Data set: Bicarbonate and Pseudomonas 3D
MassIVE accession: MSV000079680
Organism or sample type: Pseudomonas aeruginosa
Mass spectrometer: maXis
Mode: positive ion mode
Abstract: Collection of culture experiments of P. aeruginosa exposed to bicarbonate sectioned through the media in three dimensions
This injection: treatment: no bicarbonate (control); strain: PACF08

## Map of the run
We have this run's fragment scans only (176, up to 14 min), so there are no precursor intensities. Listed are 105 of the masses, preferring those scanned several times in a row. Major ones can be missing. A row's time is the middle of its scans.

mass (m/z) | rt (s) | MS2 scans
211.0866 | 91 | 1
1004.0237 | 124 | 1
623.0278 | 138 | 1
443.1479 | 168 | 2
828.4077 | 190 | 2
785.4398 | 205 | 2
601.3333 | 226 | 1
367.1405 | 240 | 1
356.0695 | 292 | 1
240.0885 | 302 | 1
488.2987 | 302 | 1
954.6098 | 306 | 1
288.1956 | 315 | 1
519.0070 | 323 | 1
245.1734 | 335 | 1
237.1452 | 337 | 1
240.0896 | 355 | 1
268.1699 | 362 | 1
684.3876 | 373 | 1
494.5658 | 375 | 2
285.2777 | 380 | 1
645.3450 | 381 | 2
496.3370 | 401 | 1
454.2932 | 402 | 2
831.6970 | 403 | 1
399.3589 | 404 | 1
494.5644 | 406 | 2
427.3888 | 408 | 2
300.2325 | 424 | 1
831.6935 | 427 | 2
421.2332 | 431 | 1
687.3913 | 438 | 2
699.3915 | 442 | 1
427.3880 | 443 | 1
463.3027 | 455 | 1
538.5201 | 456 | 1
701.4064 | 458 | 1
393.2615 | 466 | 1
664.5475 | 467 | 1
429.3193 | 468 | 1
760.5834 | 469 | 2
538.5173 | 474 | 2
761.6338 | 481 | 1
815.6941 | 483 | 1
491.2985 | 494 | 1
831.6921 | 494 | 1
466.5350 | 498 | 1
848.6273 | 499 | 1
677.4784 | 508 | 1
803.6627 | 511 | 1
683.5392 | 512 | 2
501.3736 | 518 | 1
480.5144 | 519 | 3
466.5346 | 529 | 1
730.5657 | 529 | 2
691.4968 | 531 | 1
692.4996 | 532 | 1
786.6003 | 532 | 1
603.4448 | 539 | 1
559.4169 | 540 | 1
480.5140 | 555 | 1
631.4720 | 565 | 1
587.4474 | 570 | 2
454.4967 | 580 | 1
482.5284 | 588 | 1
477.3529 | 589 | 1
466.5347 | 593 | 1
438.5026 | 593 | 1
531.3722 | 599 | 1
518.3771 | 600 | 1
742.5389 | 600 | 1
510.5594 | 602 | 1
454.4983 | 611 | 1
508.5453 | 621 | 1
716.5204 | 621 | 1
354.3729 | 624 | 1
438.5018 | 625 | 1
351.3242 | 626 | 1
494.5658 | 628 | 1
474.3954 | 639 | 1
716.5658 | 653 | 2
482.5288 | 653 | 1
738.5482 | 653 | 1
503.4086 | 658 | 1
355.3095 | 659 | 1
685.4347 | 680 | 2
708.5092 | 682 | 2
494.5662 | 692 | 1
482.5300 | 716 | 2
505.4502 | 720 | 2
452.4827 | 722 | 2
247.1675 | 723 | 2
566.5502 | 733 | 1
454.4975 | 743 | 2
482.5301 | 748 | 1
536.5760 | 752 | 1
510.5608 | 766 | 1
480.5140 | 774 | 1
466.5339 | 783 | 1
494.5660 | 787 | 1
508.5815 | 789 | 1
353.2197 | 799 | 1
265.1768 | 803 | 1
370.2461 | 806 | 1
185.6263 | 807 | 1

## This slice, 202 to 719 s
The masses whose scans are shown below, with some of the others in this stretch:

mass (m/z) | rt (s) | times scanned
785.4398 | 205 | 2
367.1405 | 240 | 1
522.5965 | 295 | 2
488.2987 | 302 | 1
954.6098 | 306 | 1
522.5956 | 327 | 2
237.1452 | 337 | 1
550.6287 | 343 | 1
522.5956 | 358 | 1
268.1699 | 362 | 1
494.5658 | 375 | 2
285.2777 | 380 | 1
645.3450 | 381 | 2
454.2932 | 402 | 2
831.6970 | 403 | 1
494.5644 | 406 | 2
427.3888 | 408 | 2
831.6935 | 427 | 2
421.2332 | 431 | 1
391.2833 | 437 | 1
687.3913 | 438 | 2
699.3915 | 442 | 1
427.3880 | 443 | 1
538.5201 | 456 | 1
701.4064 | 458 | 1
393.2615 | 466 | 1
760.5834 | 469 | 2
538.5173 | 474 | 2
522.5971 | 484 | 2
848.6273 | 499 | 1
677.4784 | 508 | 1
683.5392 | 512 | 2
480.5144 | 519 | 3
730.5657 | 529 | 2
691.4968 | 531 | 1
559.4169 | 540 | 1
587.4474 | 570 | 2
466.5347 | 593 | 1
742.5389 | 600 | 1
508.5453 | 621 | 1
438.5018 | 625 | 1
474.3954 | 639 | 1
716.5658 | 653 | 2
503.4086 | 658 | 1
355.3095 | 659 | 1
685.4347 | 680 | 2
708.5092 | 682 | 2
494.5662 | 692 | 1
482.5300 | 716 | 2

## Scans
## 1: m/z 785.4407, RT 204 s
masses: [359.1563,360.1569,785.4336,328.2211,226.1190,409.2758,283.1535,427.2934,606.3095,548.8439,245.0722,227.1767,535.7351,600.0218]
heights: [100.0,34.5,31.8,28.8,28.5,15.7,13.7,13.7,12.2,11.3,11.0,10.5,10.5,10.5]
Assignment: C35H61N8O12+; most likely C35H60N8O12 as [M+H]+. No structure assigned. A better scan would help confirm this. Estimated probability 0.91.
Peak formulas, by exact mass: m/z 226.1190 C10H16N3O3+; m/z 227.1767 C12H23N2O2+; m/z 785.4336 C35H61N8O12+ precursor

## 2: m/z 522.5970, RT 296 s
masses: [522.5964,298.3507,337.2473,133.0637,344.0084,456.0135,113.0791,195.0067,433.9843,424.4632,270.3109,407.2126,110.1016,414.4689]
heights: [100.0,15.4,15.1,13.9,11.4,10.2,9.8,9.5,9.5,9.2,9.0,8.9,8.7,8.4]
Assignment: Best ion formula, uncertain: C36H76N+.

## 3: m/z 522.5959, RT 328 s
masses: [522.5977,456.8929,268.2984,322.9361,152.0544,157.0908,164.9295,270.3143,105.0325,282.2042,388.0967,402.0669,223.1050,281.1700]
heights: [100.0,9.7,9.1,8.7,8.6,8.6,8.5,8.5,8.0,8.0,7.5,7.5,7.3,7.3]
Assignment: Best ion formula, uncertain: C36H76N+.

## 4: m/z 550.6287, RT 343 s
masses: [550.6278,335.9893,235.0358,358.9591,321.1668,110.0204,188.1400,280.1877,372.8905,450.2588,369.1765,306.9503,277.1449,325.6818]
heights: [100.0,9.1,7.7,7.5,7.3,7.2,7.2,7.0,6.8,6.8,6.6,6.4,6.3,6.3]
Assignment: Best ion formula, uncertain: C38H80N+.

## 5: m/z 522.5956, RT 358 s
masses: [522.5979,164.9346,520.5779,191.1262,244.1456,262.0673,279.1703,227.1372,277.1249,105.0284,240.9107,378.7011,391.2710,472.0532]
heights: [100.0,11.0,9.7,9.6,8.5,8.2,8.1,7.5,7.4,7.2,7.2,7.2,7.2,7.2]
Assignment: Best ion formula, uncertain: C36H76N+.

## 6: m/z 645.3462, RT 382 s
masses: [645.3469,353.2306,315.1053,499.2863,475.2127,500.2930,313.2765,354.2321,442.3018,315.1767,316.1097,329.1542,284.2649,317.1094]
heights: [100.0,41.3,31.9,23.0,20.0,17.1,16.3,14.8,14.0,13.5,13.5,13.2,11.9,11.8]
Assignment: Best ion formula, uncertain: C30H54NaO13+. Estimated probability 0.81.
Peak formulas, by exact mass: m/z 315.1767 C14H28NaO6+; m/z 317.1094 C10H21O11+; m/z 475.2127 C20H36NaO11+ (loss of C10H18O2); m/z 499.2863 C24H44NaO9+ (loss of C6H10O4); m/z 645.3469 C30H54NaO13+ precursor

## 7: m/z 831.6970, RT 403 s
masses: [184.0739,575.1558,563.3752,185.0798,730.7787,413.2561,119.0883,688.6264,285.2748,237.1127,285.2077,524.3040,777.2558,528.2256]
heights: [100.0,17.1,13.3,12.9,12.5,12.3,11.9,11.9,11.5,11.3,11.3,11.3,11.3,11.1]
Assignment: A weak lead: SM 42:0;O4, C47H97N2O8P, [M+H-H2O]+.

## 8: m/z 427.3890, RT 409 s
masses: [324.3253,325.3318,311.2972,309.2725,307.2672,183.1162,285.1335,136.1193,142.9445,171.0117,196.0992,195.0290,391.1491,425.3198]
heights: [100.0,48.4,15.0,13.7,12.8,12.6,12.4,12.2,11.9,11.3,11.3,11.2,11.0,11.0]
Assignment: C25H51N2O3+; most likely C25H50N2O3 as [M+H]+. No structure assigned.

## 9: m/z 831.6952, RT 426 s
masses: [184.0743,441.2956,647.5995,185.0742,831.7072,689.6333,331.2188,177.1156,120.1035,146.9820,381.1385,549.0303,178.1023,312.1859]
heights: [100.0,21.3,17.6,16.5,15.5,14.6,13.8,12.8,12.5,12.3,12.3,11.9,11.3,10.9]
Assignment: A weak lead: SM 42:0;O4, C47H97N2O8P, [M+H-H2O]+. Estimated probability 0.61.

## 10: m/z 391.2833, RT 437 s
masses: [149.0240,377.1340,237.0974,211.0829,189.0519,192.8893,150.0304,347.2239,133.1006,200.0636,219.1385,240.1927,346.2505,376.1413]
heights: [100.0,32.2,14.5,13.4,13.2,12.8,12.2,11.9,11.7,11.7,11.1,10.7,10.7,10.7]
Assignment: C24H39O4+; most likely C24H38O4 as [M+H]+. No structure assigned. Estimated probability 0.73.
Peak formulas, by exact mass: m/z 133.1006 C10H13+; m/z 149.0240 C8H5O3+; m/z 150.0304 C8H6O3+•; m/z 219.1385 C14H19O2+ (loss of C10H20O2); m/z 346.2505 C22H34O3+•

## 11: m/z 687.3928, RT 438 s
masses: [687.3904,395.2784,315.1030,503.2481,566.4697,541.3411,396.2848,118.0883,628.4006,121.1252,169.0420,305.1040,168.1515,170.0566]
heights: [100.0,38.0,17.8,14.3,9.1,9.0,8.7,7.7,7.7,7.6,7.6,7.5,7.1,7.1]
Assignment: Best ion formula, uncertain: C33H60NaO13+.

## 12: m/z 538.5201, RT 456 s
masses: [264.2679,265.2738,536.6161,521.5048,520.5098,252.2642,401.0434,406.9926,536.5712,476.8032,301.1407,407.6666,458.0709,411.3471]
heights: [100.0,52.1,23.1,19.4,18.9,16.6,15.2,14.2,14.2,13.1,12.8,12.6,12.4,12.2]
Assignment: Probably Cer 34:1;O2, C34H67NO3, as [M+H]+. Some main peaks are unassigned, so the spectrum may be mixed.

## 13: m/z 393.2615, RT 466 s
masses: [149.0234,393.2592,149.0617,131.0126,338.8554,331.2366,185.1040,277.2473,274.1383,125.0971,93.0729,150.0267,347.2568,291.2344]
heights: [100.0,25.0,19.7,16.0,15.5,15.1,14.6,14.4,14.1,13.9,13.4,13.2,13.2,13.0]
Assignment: Mass differences fit CH2O2 to 347.2568. Low-mass fragments fit 125.0971 C8H13O+.

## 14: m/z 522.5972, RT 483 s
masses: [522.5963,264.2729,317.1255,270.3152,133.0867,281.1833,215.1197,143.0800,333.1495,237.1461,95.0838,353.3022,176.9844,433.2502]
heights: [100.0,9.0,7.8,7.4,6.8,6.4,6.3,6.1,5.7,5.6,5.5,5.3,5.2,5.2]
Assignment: Best ion formula, uncertain: C36H76N+.

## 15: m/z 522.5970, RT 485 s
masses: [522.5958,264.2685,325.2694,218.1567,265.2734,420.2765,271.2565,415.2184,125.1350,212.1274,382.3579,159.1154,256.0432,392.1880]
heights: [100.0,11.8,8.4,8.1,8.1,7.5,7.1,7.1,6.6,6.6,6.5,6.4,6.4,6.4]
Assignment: Best ion formula, uncertain: C36H76N+.

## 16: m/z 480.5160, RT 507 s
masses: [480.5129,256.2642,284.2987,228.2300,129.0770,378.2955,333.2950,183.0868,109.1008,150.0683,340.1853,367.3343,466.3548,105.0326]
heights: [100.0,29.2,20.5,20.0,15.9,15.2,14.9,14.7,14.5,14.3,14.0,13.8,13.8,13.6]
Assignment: Best ion formula, uncertain: C32H66NO+. A better scan would help confirm this. Some main peaks are unassigned, so the spectrum may be mixed.

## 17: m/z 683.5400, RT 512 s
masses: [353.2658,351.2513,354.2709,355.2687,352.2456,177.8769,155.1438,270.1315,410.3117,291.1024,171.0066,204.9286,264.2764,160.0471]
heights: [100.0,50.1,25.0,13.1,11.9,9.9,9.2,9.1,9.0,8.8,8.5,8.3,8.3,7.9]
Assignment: Ion formula C38H76NaO8+; adduct and structure open. A better scan would help confirm this. Estimated probability 0.91.
Peak formulas, by exact mass: m/z 155.1438 C10H19O+

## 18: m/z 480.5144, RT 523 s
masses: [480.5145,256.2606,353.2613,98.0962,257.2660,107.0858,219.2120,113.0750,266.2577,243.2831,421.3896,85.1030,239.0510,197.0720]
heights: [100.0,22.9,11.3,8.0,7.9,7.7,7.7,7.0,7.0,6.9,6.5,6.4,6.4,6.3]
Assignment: Best ion formula, uncertain: C32H66NO+.

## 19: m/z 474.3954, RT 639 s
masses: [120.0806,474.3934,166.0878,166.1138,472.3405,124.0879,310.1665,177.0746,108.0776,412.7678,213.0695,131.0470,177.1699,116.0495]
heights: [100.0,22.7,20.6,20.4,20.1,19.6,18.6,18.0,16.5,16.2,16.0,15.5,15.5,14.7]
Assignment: Best ion formula, uncertain: C30H52NO3+.

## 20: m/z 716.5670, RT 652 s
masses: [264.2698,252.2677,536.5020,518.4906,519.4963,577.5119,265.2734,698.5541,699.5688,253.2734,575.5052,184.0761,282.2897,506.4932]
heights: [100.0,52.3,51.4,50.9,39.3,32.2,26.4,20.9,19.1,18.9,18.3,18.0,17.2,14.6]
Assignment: C40H78NO9+; most likely C40H77NO9 as [M+H]+. No structure assigned. Estimated probability 0.99.
Peak formulas, by exact mass: m/z 184.0761 C12H10NO+; m/z 252.2677 C17H34N+; m/z 264.2698 C18H34N+; m/z 506.4932 C33H64NO2+; m/z 518.4906 C34H64NO2+ (loss of C6H14O7); m/z 536.5020 C34H66NO3+ (loss of C6H12O6); m/z 575.5052 C37H67O4+; m/z 698.5541 C40H76NO8+ (loss of H2O)

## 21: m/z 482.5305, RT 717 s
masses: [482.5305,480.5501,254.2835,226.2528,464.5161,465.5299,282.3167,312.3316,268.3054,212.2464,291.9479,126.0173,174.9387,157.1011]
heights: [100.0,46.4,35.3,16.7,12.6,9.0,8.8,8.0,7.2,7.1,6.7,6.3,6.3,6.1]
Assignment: Ion formula C32H68NO+; adduct and structure open. A better scan would help confirm this.

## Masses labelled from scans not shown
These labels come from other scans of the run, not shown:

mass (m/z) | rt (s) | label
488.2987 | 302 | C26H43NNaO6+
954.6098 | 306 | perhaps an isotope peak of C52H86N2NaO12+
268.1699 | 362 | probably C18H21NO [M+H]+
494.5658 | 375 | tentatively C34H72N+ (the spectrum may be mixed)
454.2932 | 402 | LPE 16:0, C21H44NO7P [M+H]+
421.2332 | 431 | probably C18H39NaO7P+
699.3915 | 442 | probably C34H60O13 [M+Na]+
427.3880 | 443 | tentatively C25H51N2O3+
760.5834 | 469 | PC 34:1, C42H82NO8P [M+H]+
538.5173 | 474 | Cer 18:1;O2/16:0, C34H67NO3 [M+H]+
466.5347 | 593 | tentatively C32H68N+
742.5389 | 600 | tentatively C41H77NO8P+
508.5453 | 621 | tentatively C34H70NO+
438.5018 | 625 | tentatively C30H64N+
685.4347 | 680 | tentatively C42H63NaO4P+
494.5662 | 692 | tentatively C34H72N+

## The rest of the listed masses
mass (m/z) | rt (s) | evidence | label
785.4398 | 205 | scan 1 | probably C35H60N8O12 [M+H]+
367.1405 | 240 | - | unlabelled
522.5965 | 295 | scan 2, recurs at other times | tentatively C36H76N+ (perhaps background, or a peak's tail)
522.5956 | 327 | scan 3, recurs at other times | tentatively C36H76N+ (perhaps background, or a peak's tail)
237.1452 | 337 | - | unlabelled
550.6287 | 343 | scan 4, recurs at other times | tentatively C38H80N+ (perhaps background, or a peak's tail)
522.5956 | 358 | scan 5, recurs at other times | tentatively C36H76N+ (perhaps background, or a peak's tail)
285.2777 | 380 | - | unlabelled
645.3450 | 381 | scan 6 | tentatively C30H54NaO13+
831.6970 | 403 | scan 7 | tentatively SM 42:0;O4, C47H97N2O8P [M+H-H2O]+
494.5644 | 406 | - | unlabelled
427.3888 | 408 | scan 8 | probably C25H50N2O3 [M+H]+
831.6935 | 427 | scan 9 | tentatively SM 42:0;O4, C47H97N2O8P [M+H-H2O]+
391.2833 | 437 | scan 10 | probably C24H38O4 [M+H]+
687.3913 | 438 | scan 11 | tentatively C33H60NaO13+
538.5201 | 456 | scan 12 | likely Cer 34:1;O2, C34H67NO3 [M+H]+ (the spectrum may be mixed)
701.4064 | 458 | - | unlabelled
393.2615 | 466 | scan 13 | unlabelled
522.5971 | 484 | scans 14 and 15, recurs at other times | tentatively C36H76N+ (perhaps background, or a peak's tail)
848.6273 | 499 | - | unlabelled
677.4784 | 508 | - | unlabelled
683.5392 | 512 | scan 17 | probably C38H76NaO8+
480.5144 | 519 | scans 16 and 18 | tentatively C32H66NO+ (the spectrum may be mixed)
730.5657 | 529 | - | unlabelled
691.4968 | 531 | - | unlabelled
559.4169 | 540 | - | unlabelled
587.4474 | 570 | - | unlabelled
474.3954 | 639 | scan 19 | tentatively C30H52NO3+
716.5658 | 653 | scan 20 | probably C40H77NO9 [M+H]+
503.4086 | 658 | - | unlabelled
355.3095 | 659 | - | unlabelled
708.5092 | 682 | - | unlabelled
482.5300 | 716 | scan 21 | probably C32H68NO+